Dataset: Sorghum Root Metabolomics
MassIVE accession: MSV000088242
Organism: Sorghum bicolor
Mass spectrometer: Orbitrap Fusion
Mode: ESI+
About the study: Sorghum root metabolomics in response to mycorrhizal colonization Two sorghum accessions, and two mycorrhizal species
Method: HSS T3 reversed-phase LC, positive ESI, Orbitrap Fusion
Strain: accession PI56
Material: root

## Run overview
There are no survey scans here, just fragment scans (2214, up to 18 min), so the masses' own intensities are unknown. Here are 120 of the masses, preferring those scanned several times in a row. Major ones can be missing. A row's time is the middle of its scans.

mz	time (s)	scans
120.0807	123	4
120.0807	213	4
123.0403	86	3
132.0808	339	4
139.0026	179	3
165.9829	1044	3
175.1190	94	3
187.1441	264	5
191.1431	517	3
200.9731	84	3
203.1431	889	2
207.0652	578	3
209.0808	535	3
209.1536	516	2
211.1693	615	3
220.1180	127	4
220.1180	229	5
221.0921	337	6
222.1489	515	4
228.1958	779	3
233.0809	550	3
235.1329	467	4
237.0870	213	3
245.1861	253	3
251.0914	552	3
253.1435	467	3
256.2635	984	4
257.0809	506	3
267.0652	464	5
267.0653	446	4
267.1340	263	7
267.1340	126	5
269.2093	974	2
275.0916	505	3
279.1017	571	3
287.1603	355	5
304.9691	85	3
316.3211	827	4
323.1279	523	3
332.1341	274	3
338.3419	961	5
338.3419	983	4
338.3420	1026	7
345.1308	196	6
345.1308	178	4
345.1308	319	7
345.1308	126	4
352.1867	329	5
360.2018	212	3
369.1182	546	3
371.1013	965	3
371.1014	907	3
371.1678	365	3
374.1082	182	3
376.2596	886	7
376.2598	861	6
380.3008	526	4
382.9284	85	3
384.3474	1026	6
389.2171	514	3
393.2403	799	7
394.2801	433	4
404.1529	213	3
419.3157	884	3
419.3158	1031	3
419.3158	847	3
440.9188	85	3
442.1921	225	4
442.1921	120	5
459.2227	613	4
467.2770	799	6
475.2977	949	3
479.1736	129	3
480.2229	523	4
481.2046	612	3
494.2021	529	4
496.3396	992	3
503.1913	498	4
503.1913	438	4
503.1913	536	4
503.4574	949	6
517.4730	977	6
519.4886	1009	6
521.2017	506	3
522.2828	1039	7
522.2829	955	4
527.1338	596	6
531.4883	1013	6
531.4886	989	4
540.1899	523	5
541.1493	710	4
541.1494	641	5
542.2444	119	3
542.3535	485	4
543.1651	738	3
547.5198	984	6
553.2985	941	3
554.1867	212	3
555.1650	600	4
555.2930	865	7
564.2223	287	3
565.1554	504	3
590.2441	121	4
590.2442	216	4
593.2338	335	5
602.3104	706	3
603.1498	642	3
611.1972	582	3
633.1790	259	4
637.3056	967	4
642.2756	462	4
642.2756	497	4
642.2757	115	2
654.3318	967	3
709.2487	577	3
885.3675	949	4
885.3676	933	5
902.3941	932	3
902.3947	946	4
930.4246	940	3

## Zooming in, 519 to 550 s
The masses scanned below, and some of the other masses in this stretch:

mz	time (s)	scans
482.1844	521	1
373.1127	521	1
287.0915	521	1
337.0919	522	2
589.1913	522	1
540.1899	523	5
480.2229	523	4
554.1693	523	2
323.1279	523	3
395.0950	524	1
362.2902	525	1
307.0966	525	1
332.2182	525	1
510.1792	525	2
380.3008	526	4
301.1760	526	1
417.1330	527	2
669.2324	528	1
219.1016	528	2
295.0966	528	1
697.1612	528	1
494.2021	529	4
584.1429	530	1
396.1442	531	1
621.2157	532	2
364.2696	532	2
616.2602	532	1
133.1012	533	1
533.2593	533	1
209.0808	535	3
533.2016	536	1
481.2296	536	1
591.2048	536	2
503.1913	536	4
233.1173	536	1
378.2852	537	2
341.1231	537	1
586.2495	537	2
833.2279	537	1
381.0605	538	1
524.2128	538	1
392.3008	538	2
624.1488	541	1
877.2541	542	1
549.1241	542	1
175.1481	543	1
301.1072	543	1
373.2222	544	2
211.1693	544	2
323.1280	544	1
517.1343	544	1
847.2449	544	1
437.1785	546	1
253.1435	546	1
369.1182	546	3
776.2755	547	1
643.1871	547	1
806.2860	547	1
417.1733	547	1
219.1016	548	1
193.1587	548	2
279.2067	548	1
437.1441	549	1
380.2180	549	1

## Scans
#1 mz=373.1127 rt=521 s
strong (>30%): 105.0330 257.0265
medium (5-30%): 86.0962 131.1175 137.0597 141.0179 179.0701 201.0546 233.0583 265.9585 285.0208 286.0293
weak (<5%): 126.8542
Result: Likely O=C(OCC(O)COC1OC(C(=O)O)C(O)C(O)C1O)c1ccccc1 or a close isomer (C16H20O10, [M+H]+). (p = 0.74). Class: Organooxygen compounds.
Possible structures for C16H20O10 [M+H]+ (probability):
- O=C(OCC(O)COC1OC(C(=O)O)C(O)C(O)C1O)c1ccccc1, p=0.37
- O=C(OCC(CO)OC1OC(C(=O)O)C(O)C(O)C1O)c1ccccc1 (in silico), p=0.06
- other, p=0.57
Annotated peaks:
- 201.0546: C12H9O3+
- 179.0701: C10H11O3+
- 141.0179: C6H5O4+
- 137.0597: C8H9O2+
- 105.0330: C7H5O+

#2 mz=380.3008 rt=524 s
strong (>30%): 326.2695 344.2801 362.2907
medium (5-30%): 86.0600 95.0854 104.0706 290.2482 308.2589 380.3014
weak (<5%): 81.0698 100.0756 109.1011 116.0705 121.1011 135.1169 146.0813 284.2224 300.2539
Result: Ion C19H42NO6+, likely [M+H]+ of C19H41NO6; structure open.

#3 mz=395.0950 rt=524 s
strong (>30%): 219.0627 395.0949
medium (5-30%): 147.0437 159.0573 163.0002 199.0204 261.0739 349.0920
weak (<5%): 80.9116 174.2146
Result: Appears at about the same time as scan 1, and together they fit one molecule, C16H20O10, as [M+H]+ there and [M+Na]+ here. [M+Na]+ of C16H20O10: O=C(OCC(O)COC1OC(C(=O)O)C(O)C(O)C1O)c1ccccc1, or an isomer much like it. (p = 0.97). Class: Organooxygen compounds.
Annotated peaks:
- 395.0949: C16H20NaO10+ precursor
- 219.0627: C10H12NaO4+
- 199.0204: C6H8NaO6+
- 163.0002: C6H4NaO4+
- 147.0437: C9H7O2+

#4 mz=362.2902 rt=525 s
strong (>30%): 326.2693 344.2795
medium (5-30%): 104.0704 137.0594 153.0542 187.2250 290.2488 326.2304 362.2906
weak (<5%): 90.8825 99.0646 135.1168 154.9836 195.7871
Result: Elutes with scan 2, and together they fit one molecule, C19H41NO6, as [M+H]+ there and [M+H-H2O]+ here. The ion is then C19H40NO5+.
Annotated peaks:
- 362.2906: C19H40NO5+ precursor
- 344.2795: C19H38NO4+ (loss of H2O)
- 153.0542: C8H9O3+
- 137.0594: C8H9O2+
- 135.1168: C10H15+
- 104.0704: C4H10NO2+

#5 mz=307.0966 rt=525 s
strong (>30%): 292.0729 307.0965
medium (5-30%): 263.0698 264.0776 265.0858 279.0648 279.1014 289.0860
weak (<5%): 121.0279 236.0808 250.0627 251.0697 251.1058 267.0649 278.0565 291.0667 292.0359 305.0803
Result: Ion formula C19H15O4+; adduct and structure open. (p = 1.00).
Annotated peaks:
- 307.0965: C19H15O4+ precursor
- 292.0729: C18H12O4+•
- 289.0860: C19H13O3+ (loss of H2O)
- 279.1014: C18H15O3+ (loss of CO)
- 279.0648: C17H11O4+ (loss of C2H4)
- 267.0649: C16H11O4+ (loss of C3H4)
- 265.0858: C17H13O3+ (loss of C2H2O)
- 264.0776: C17H12O3+•
- 263.0698: C17H11O3+ (loss of C2H4O)
- 251.1058: C17H15O2+ (loss of C2O2)
- 251.0697: C16H11O3+ (loss of C3H4O)
- 121.0279: C7H5O2+

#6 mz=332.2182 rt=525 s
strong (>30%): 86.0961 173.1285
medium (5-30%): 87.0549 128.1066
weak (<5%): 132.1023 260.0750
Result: Ion C15H30N3O5+, likely [M+H]+ of C15H29N3O5; structure open. (p = 0.98). Class: Carboxylic acids and derivatives.
Possible structures for C15H29N3O5 [M+H]+ (probability):
- Ser-Ile-Ile, CCC(C)C(NC(=O)C(NC(=O)C(N)CO)C(C)CC)C(=O)O, p=0.16
- Ser-Ile-Leu, CCC(C)C(NC(=O)C(N)CO)C(=O)NC(CC(C)C)C(=O)O, p=0.10
- Ser-Leu-Leu, CC(C)CC(NC(=O)C(CC(C)C)NC(=O)C(N)CO)C(=O)O, p=0.04
- Ser-Leu-Ile, CCC(C)C(NC(=O)C(CC(C)C)NC(=O)C(N)CO)C(=O)O, p=0.04
- other, p=0.66
Annotated peaks:
- 173.1285: C8H17N2O2+
- 128.1066: C7H14NO+
- 87.0549: C3H7N2O+
- 86.0961: C5H12N+

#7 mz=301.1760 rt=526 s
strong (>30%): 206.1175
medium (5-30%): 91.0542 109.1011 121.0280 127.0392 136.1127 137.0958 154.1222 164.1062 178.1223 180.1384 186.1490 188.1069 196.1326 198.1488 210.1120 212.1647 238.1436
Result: Ion C14H25N2O5+, likely [M+H]+ of C14H24N2O5; structure open. (p = 0.87). Class: Carboxylic acids and derivatives.
Annotated peaks:
- 238.1436: C13H20NO3+ (loss of CH5NO2)
- 212.1647: C12H22NO2+ (loss of C2H3NO3)
- 210.1120: C11H16NO3+ (loss of C3H9NO2)
- 206.1175: C12H16NO2+
- 198.1488: C11H20NO2+
- 196.1326: C11H18NO2+
- 188.1069: C12H14NO+
- 186.1490: C10H20NO2+
- 180.1384: C11H18NO+
- 178.1223: C11H16NO+
- 164.1062: C10H14NO+
- 154.1222: C9H16NO+
- 137.0958: C9H13O+
- 136.1127: C9H14N+
- 127.0392: C6H7O3+
- 121.0280: C7H5O2+
- 109.1011: C8H13+
- 91.0542: C7H7+

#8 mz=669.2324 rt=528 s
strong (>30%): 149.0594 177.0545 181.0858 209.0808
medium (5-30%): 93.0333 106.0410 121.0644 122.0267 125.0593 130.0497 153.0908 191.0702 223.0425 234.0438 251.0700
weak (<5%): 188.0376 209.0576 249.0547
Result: Fragments with one fitting formula: 153.0908 C9H13O2+, 130.0497 C5H8NO3+, 125.0593 C7H9O2+, 121.0644 C8H9O+, 93.0333 C6H5O+. No formula scored well. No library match.

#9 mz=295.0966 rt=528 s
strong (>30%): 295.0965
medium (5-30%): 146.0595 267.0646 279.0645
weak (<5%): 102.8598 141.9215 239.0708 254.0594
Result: Ion formula probably C18H15O4+. (p = 0.87).
Possible structures for C18H14O4 [M+H]+ (probability):
- 3-ethoxy-4-(4-phenoxyphenyl)cyclobut-3-ene-1,2-dione, CCOc1c(-c2ccc(Oc3ccccc3)cc2)c(=O)c1=O, p=0.14
- other, p=0.86
Annotated peaks:
- 295.0965: C18H15O4+ precursor
- 279.0645: C17H11O4+ (loss of CH4)
- 267.0646: C16H11O4+ (loss of C2H4)

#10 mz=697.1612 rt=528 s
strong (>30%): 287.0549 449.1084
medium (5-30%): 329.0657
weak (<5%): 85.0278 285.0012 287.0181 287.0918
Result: Likely Kaempferol 3-(6''-malonylglucoside)-7-glucoside, O=C(O)CC(=O)OCC1OC(Oc2c(-c3ccc(O)cc3)oc3cc(OC4OC(CO)C(O)C(O)C4O)cc(O)c3c2=O)C(O)C(O)C1O or a close isomer (C30H32O19, [M+H]+). (p = 0.86).
Possible structures (probability):
- Kaempferol 3-(6''-malonylglucoside)-7-glucoside, O=C(O)CC(=O)OCC1OC(Oc2c(-c3ccc(O)cc3)oc3cc(OC4OC(CO)C(O)C(O)C4O)cc(O)c3c2=O)C(O)C(O)C1O as [M+H]+, p=0.08
- O=C(O)CC(=O)OCC1OC(Oc2cc3c(O)cc(O)cc3[o+]c2-c2ccc(O)c(OC3OC(CO)C(O)C(O)C3O)c2)C(O)C(O)C1O as [M]+, p=0.08
- Cyanidin 3-(6''-malonylglucoside)-5-glucoside, O=C(O)CC(=O)OCC1OC(Oc2cc3c(OC4OC(CO)C(O)C(O)C4O)cc(O)cc3[o+]c2-c2ccc(O)c(O)c2)C(O)C(O)C1O as [M]+, p=0.04
- O=C(O)CC(=O)OCC1OC(Oc2c(-c3ccc(OC4OC(CO)C(O)C(O)C4O)cc3)oc3cc(O)cc(O)c3c2=O)C(O)C(O)C1O as [M+H]+ (in silico), p=0.03
- other, p=0.77
Annotated peaks:
- 287.0549: C15H11O6+

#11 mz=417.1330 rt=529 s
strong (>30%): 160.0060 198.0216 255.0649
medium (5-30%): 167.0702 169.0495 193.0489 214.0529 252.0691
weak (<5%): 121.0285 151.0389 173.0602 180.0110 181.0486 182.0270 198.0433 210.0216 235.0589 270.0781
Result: Fragments with one fitting formula: 169.0495 C8H9O4+, 167.0702 C9H11O3+. No formula scored well. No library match.

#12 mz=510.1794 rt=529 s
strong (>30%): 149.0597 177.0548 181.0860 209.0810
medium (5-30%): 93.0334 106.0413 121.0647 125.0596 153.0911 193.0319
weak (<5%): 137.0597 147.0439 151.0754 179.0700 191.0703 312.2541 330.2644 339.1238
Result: Fragments with one fitting formula: 125.0596 C7H9O2+, 121.0647 C8H9O+, 93.0334 C6H5O+. No formula scored well. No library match.

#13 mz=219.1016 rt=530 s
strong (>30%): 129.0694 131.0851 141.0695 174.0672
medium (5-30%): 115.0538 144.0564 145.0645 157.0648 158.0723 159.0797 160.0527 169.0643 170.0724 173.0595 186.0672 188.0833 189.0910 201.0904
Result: Ion formula C13H15O3+; adduct and structure open. (p = 1.00).
Annotated peaks:
- 201.0904: C13H13O2+ (loss of H2O)
- 189.0910: C12H13O2+ (loss of CH2O)
- 186.0672: C12H10O2+•
- 174.0672: C11H10O2+•
- 173.0595: C11H9O2+ (loss of C2H6O)
- 169.0643: C12H9O+
- 159.0797: C11H11O+ (loss of C2H4O2)
- 158.0723: C11H10O+•
- 157.0648: C11H9O+ (loss of C2H6O2)
- 145.0645: C10H9O+ (loss of C3H6O2)
- 144.0564: C10H8O+•
- 141.0695: C11H9+ (loss of C2H6O3)
- 131.0851: C10H11+ (loss of C3H4O3)
- 129.0694: C10H9+ (loss of C3H6O3)
- 115.0538: C9H7+

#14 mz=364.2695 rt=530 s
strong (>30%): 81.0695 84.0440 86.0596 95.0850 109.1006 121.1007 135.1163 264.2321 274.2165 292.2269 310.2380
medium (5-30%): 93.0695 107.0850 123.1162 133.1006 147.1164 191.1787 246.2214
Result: Ion C18H38NO6+, likely [M+H]+ of C18H37NO6; structure open. (p = 0.98).
Possible structures for C18H37NO6 [M+H]+ (probability):
- OCCCC(O)CCCCCCCCC(O)C1NC(CO)C(O)C1O, p=0.23
- OCCCCC(O)CCCCCCCC(O)C1NC(CO)C(O)C1O (in silico), p=0.06
- OCCCC(O)C(O)CCCCCCCCC1NC(CO)C(O)C1O, p=0.04
- other, p=0.67
Annotated peaks:
- 292.2269: C18H30NO2+
- 274.2165: C18H28NO+
- 264.2321: C17H30NO+
- 246.2214: C17H28N+
- 191.1787: C14H23+
- 147.1164: C11H15+
- 135.1163: C10H15+
- 133.1006: C10H13+
- 123.1162: C9H15+
- 121.1007: C9H13+
- 109.1006: C8H13+
- 107.0850: C8H11+
- 95.0850: C7H11+
- 93.0695: C7H9+
- 86.0596: C4H8NO+
- 84.0440: C4H6NO+
- 81.0695: C6H9+

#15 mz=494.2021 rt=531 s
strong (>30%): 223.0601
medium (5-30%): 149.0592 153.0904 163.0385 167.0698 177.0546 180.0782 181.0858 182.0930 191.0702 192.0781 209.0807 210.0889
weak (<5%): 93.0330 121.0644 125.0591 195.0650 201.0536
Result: Ion C24H32NO10+, likely [M+NH4]+ of C24H28O10; structure open. (p = 0.98).
Possible structures for C24H28O10 [M+NH4]+ (probability):
- COc1cc(C(=O)C(COC(C)=O)Oc2c(OC)cc(C)cc2OC)cc(OC)c1OC(C)=O, p=0.08
- COc1cc(C(OC(C)=O)C(C)Oc2c(OC)cc(C=CC(=O)O)cc2OC)cc(OC)c1O (in silico), p=0.04
- other, p=0.88
Annotated peaks:
- 223.0601: C11H11O5+
- 210.0889: C11H14O4+•
- 209.0807: C11H13O4+
- 201.0536: C12H9O3+
- 195.0650: C10H11O4+
- 192.0781: C11H12O3+•
- 191.0702: C11H11O3+
- 181.0858: C10H13O3+
- 177.0546: C10H9O3+
- 167.0698: C9H11O3+
- 163.0385: C9H7O3+
- 153.0904: C9H13O2+
- 149.0592: C9H9O2+
- 121.0644: C8H9O+

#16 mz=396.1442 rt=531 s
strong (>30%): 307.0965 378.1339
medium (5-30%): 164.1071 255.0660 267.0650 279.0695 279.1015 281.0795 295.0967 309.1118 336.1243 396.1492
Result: Ion formula C22H22NO6+; adduct and structure open. (p = 0.99).
Annotated peaks:
- 309.1118: C19H17O4+ (loss of C3H5NO2)
- 307.0965: C19H15O4+ (loss of C3H7NO2)
- 281.0795: C17H13O4+
- 279.1015: C18H15O3+
- 267.0650: C16H11O4+
- 164.1071: C10H14NO+

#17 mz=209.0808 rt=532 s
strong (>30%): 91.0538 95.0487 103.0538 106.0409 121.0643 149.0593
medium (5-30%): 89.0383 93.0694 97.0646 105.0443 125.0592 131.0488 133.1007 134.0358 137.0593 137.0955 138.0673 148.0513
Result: Ion formula C11H13O4+; adduct and structure open. (p = 1.00).
Annotated peaks:
- 149.0593: C9H9O2+ (loss of C2H4O2)
- 148.0513: C9H8O2+•
- 138.0673: C8H10O2+•
- 137.0955: C9H13O+ (loss of C2O3)
- 137.0593: C8H9O2+ (loss of C3H4O2)
- 134.0358: C8H6O2+•
- 131.0488: C9H7O+ (loss of C2H6O3)
- 125.0592: C7H9O2+ (loss of C4H4O2)
- 121.0643: C8H9O+ (loss of C3H4O3)
- 106.0409: C7H6O+•
- 103.0538: C8H7+
- 97.0646: C6H9O+
- 95.0487: C6H7O+
- 93.0694: C7H9+
- 91.0538: C7H7+
- 89.0383: C7H5+

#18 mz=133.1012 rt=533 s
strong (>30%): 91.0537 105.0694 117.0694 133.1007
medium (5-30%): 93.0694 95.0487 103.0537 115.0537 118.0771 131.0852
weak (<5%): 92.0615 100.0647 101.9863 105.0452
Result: Ion formula C10H13+; adduct and structure open. (p = 1.00). Class: Benzene and substituted derivatives.
Annotated peaks:
- 133.1007: C10H13+ precursor
- 118.0771: C9H10+•
- 117.0694: C9H9+ (loss of CH4)
- 105.0694: C8H9+ (loss of C2H4)
- 103.0537: C8H7+ (loss of C2H6)
- 93.0694: C7H9+ (loss of C3H4)
- 91.0537: C7H7+ (loss of C3H6)

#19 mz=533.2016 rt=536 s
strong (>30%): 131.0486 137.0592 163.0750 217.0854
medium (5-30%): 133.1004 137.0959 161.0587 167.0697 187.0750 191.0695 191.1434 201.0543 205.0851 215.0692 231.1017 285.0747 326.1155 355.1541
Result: Ion formula C27H33O11+; adduct and structure open. (p = 0.95).
Annotated peaks:
- 285.0747: C16H13O5+
- 231.1017: C14H15O3+
- 217.0854: C13H13O3+
- 215.0692: C13H11O3+
- 205.0851: C12H13O3+
- 201.0543: C12H9O3+
- 191.1434: C13H19O+
- 191.0695: C11H11O3+
- 187.0750: C12H11O2+
- 167.0697: C9H11O3+
- 163.0750: C10H11O2+
- 161.0587: C10H9O2+
- 137.0959: C9H13O+
- 137.0592: C8H9O2+
- 133.1004: C10H13+
- 131.0486: C9H7O+

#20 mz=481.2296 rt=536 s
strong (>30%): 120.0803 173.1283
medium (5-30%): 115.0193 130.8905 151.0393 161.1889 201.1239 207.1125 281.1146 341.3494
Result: Ion C22H33N4O8+, likely [M+H]+ of C22H32N4O8; structure open. (p = 0.97). Class: Polypeptides.
Possible structures for C22H32N4O8 [M+H]+ (probability):
- CC(C)CC(NC(=O)C(N)CO)C(=O)NC(Cc1ccccc1)C(=O)NC(CC(=O)O)C(=O)O (in silico), p=0.15
- CCC(C)C(NC(=O)C(N)CO)C(=O)NC(Cc1ccccc1)C(=O)NC(CC(=O)O)C(=O)O (in silico), p=0.06
- other, p=0.79
Annotated peaks:
- 207.1125: C11H15N2O2+
- 173.1283: C8H17N2O2+
- 151.0393: C8H7O3+
- 120.0803: C8H10N+

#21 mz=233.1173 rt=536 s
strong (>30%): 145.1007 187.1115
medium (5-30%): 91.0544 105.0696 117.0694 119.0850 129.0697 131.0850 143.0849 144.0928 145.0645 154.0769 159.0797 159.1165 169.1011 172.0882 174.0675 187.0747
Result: Ion C14H17O3+, likely [M+H]+ of C14H16O3; structure open. (p = 0.92).
Annotated peaks:
- 187.1115: C13H15O+ (loss of CH2O2)
- 187.0747: C12H11O2+ (loss of C2H6O)
- 174.0675: C11H10O2+•
- 172.0882: C12H12O+•
- 169.1011: C13H13+ (loss of CH2O2 + H2O)
- 159.1165: C12H15+ (loss of C2H2O3)
- 159.0797: C11H11O+ (loss of C3H6O2)
- 145.1007: C11H13+ (loss of C3H4O3)
- 145.0645: C10H9O+ (loss of C4H8O2)
- 144.0928: C11H12+•
- 143.0849: C11H11+ (loss of C3H6O3)
- 131.0850: C10H11+
- 129.0697: C10H9+
- 119.0850: C9H11+
- 117.0694: C9H9+
- 105.0696: C8H9+
- 91.0544: C7H7+

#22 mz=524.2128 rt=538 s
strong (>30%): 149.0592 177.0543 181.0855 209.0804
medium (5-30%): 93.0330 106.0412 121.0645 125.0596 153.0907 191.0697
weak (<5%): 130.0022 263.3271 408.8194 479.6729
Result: Ion C25H34NO11+, likely [M+NH4]+ of C25H30O11; structure open. (p = 0.91).
Annotated peaks:
- 209.0804: C11H13O4+
- 191.0697: C11H11O3+
- 181.0855: C10H13O3+
- 177.0543: C10H9O3+
- 153.0907: C9H13O2+
- 149.0592: C9H9O2+
- 125.0596: C7H9O2+
- 121.0645: C8H9O+
- 93.0330: C6H5O+

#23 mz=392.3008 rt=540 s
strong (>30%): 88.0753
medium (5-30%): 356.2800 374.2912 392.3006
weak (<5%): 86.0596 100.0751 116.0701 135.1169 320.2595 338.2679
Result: Ion C20H42NO6+, likely [M+H]+ of C20H41NO6; structure open. (p = 0.90).
Annotated peaks:
- 392.3006: C20H42NO6+ precursor
- 338.2679: C20H36NO3+ (loss of 3 H2O)
- 100.0751: C5H10NO+
- 88.0753: C4H10NO+
- 86.0596: C4H8NO+

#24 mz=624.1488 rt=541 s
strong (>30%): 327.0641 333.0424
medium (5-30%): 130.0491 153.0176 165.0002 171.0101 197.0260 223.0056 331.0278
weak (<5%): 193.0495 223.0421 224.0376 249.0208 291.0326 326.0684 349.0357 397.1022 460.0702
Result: Ion formula C26H30N3O13S+; adduct and structure open. (p = 0.95). Class: Carboxylic acids and derivatives.
Annotated peaks:
- 397.1022: C20H17N2O7+
- 333.0424: C16H13O6S+
- 331.0278: C12H11O11+
- 249.0208: C12H9O4S+
- 224.0376: C10H10NO3S+
- 223.0421: C11H11O3S+
- 223.0056: C10H7O4S+
- 197.0260: C9H9O3S+
- 171.0101: C7H7O3S+
- 165.0002: C8H5O2S+
- 153.0176: C7H5O4+
- 130.0491: C5H8NO3+

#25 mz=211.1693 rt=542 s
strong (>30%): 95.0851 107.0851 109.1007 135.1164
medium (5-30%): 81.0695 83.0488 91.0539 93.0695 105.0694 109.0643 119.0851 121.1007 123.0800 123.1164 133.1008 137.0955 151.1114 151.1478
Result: Ion formula C13H23O2+; adduct and structure open. (p = 1.00).
Annotated peaks:
- 151.1478: C11H19+ (loss of C2H4O2)
- 151.1114: C10H15O+ (loss of C3H8O)
- 137.0955: C9H13O+ (loss of C4H10O)
- 135.1164: C10H15+ (loss of C3H8O2)
- 133.1008: C10H13+
- 123.1164: C9H15+ (loss of C4H8O2)
- 123.0800: C8H11O+ (loss of C5H12O)
- 121.1007: C9H13+ (loss of C4H10O2)
- 109.1007: C8H13+
- 109.0643: C7H9O+
- 107.0851: C8H11+
- 105.0694: C8H9+
- 95.0851: C7H11+
- 93.0695: C7H9+
- 91.0539: C7H7+
- 83.0488: C5H7O+
- 81.0695: C6H9+

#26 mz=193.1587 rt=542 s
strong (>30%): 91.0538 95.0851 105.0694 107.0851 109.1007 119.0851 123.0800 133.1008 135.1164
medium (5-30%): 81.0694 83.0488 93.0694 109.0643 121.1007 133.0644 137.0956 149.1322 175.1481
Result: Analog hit: Dihydrojasmonic Acid | CCCCCC1C(=O)CCC1CC(=O)O | [M+H-2H2O]+ | delta +16.0313 | +CH4. Ion formula C13H21O+. Treat the relationship as a lead only.
Annotated peaks:
- 175.1481: C13H19+ (loss of H2O)
- 149.1322: C11H17+ (loss of C2H4O)
- 137.0956: C9H13O+ (loss of C4H8)
- 135.1164: C10H15+ (loss of C3H6O)
- 133.1008: C10H13+ (loss of C3H8O)
- 123.0800: C8H11O+ (loss of C5H10)
- 121.1007: C9H13+ (loss of C4H8O)
- 119.0851: C9H11+ (loss of C4H10O)
- 109.1007: C8H13+ (loss of C5H8O)
- 109.0643: C7H9O+ (loss of C6H12)
- 107.0851: C8H11+ (loss of C5H10O)
- 105.0694: C8H9+ (loss of C5H12O)
- 95.0851: C7H11+ (loss of C6H10O)
- 93.0694: C7H9+
- 91.0538: C7H7+
- 83.0488: C5H7O+
- 81.0694: C6H9+

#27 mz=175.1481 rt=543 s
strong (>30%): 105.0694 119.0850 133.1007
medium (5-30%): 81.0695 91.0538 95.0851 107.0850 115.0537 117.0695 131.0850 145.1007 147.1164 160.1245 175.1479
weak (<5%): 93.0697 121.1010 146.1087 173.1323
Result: Ion formula C13H19+; adduct and structure open. (p = 1.00).
Annotated peaks:
- 175.1479: C13H19+ precursor
- 147.1164: C11H15+ (loss of C2H4)
- 145.1007: C11H13+ (loss of C2H6)
- 133.1007: C10H13+ (loss of C3H6)
- 131.0850: C10H11+ (loss of C3H8)
- 119.0850: C9H11+ (loss of C4H8)
- 117.0695: C9H9+ (loss of C4H10)
- 107.0850: C8H11+ (loss of C5H8)
- 105.0694: C8H9+ (loss of C5H10)
- 95.0851: C7H11+ (loss of C6H8)
- 93.0697: C7H9+ (loss of C6H10)
- 91.0538: C7H7+ (loss of C6H12)
- 81.0695: C6H9+ (loss of C7H10)

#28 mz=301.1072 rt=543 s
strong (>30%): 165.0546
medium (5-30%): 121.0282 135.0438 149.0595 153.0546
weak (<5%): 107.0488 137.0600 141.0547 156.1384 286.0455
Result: Ion C17H17O5+, likely [M+H]+ of C17H16O5; structure open. (p = 0.96).
Annotated peaks:
- 165.0546: C9H9O3+
- 153.0546: C8H9O3+
- 149.0595: C9H9O2+
- 135.0438: C8H7O2+
- 121.0282: C7H5O2+

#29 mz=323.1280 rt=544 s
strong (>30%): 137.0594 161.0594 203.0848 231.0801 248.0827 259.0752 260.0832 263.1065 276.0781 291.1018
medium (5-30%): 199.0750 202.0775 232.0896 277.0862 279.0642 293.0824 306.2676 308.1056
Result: Ion formula C20H19O4+; adduct and structure open. (p = 1.00).
Annotated peaks:
- 279.0642: C17H11O4+ (loss of C3H8)
- 276.0781: C18H12O3+•
- 263.1065: C18H15O2+ (loss of C2H4O2)
- 260.0832: C18H12O2+•
- 259.0752: C18H11O2+
- 248.0827: C17H12O2+•
- 231.0801: C17H11O+ (loss of C3H8O3)
- 203.0848: C16H11+
- 202.0775: C16H10+•
- 199.0750: C13H11O2+
- 161.0594: C10H9O2+
- 137.0594: C8H9O2+

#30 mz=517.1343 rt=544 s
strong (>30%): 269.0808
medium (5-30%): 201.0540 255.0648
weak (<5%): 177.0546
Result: Ion formula C25H25O12+; adduct and structure open. (p = 0.98).
Possible structures for C25H24O12 [M+H]+ (probability):
- 6'-Malonyl Ononin, COc1ccc(-c2coc3cc(OC4OC(COC(=O)CC(=O)O)C(O)C(O)C4O)ccc3c2=O)cc1, p=0.13
- Cc1ccc(-c2coc3cc(OC4OC(COC(=O)CC(=O)O)C(O)C(O)C4O)cc(O)c3c2=O)cc1, p=0.11
- 4-Malonyl ononin (NMR), COc1ccc(-c2coc3cc(OC4OC(CO)C(OC(=O)CC(=O)O)C(O)C4O)ccc3c2=O)cc1, p=0.04
- other, p=0.72
Annotated peaks:
- 269.0808: C16H13O4+
- 255.0648: C15H11O4+
- 201.0540: C12H9O3+
- 177.0546: C10H9O3+

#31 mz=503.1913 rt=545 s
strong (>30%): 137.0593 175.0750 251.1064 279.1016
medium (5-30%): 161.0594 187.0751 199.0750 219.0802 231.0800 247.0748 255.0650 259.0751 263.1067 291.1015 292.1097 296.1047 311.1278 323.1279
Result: C26H32O11, seen as [M+H-H2O]+. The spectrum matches Dehydrodiconiferyl alcohol 4-O-beta-D-glucopyranoside, c12c(OC)cc(C=CCO)cc1C(CO)C(c1ccc(OC3OC(CO)C(O)C(O)C3O)c(OC)c1)O2 (MSI level 2). A positional isomer or stereoisomer could give the same spectrum. Compound class: Phenylpropanoids and polyketides / 2-arylbenzofuran flavonoids.
Annotated peaks:
- 311.1278: C19H19O4+
- 291.1015: C19H15O3+
- 279.1016: C18H15O3+
- 263.1067: C18H15O2+
- 259.0751: C18H11O2+
- 251.1064: C17H15O2+
- 247.0748: C17H11O2+
- 231.0800: C17H11O+
- 219.0802: C16H11O+
- 199.0750: C13H11O2+
- 187.0751: C12H11O2+
- 175.0750: C11H11O2+
- 161.0594: C10H9O2+
- 137.0593: C8H9O2+

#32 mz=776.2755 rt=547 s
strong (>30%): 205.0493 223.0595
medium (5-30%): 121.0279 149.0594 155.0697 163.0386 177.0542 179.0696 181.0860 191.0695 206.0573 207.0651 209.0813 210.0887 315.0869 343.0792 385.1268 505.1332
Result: Ion C37H46NO17+, likely [M+NH4]+ of C37H42O17; structure open. (p = 0.92).
Annotated peaks:
- 505.1332: C24H25O12+
- 385.1268: C21H21O7+
- 223.0595: C11H11O5+
- 210.0887: C11H14O4+•
- 207.0651: C11H11O4+
- 206.0573: C11H10O4+•
- 205.0493: C11H9O4+
- 191.0695: C11H11O3+
- 181.0860: C10H13O3+
- 179.0696: C10H11O3+
- 177.0542: C10H9O3+
- 163.0386: C9H7O3+
- 155.0697: C8H11O3+
- 149.0594: C9H9O2+
- 121.0279: C7H5O2+

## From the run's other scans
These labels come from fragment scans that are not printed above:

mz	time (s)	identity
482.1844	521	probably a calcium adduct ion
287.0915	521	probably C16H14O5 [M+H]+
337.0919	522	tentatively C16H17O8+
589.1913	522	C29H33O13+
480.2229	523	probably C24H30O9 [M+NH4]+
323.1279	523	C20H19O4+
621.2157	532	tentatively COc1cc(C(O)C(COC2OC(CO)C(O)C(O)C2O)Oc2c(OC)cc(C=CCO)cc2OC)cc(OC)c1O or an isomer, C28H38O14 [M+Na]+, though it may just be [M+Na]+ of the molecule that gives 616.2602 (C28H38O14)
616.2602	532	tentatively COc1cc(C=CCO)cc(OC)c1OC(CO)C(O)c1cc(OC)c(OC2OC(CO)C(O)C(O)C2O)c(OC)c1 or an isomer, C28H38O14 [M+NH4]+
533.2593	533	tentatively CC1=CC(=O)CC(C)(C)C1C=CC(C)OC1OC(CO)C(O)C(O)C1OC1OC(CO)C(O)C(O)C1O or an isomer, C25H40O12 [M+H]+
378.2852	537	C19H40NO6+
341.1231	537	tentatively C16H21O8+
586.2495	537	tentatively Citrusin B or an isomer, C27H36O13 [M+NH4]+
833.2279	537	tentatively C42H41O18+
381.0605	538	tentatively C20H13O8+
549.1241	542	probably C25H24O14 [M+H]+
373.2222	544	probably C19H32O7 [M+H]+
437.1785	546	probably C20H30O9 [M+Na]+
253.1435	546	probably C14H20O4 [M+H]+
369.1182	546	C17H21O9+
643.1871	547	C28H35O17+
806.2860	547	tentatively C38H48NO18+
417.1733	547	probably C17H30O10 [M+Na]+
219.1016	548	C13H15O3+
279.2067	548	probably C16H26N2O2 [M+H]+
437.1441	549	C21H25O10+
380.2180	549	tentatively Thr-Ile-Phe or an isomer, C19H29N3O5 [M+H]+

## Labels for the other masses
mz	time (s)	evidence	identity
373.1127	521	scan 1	likely O=C(OCC(O)COC1OC(C(=O)O)C(O)C(O)C1O)c1ccccc1 or an isomer, C16H20O10 [M+H]+
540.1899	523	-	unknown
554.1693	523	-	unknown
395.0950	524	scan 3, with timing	probably [M+Na]+ of the molecule that gives 373.1127 (likely O=C(OCC(O)COC1OC(C(=O)O)C(O)C(O)C1O)c1ccccc1 or an isomer)
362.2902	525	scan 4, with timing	probably [M+H-H2O]+ of the molecule that gives 380.3008 (C19H41NO6)
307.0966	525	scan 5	C19H15O4+
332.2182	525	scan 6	probably C15H29N3O5 [M+H]+
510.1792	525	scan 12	unknown
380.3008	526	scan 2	probably C19H41NO6 [M+H]+
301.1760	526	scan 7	probably C14H24N2O5 [M+H]+
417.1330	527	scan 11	unknown
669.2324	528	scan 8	unknown
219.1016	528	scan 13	C13H15O3+
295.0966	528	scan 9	tentatively C18H15O4+
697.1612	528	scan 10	likely Kaempferol 3-(6''-malonylglucoside)-7-glucoside or an isomer, C30H32O19 [M+H]+
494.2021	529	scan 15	probably C24H28O10 [M+NH4]+
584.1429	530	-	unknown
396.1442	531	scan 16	C22H22NO6+
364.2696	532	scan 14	probably C18H37NO6 [M+H]+
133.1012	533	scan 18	C10H13+
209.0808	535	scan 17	C11H13O4+
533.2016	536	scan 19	C27H33O11+
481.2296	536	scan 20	probably C22H32N4O8 [M+H]+
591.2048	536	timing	probably [M+Na]+ of the molecule that gives 586.2495 (tentatively Citrusin B or an isomer)
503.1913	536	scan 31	putatively Dehydrodiconiferyl alcohol 4-O-beta-D-glucopyranoside or an isomer, C26H32O11 [M+H-H2O]+
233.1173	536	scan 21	probably C14H16O3 [M+H]+
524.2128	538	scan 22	probably C25H30O11 [M+NH4]+
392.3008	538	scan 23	probably C20H41NO6 [M+H]+
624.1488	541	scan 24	C26H30N3O13S+
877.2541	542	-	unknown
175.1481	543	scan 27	C13H19+
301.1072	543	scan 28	probably C17H16O5 [M+H]+
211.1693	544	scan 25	C13H23O2+
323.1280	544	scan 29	C20H19O4+
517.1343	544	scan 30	C25H25O12+
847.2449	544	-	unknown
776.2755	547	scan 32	probably C37H42O17 [M+NH4]+
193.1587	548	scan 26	C13H21O+

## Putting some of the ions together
- At 521 s, 2 masses probably come from one molecule, likely O=C(OCC(O)COC1OC(C(=O)O)C(O)C(O)C1O)c1ccccc1 or an isomer (C16H20O10): 373.1127 [M+H]+ and 395.0950 [M+Na]+.
- At 526 s, 2 masses probably come from one molecule, C19H41NO6: 380.3008 [M+H]+ and 362.2902 [M+H-H2O]+.
- At 537 s, 2 masses probably come from one molecule, tentatively Citrusin B or an isomer (C27H36O13): 586.2495 [M+NH4]+ and 591.2048 [M+Na]+.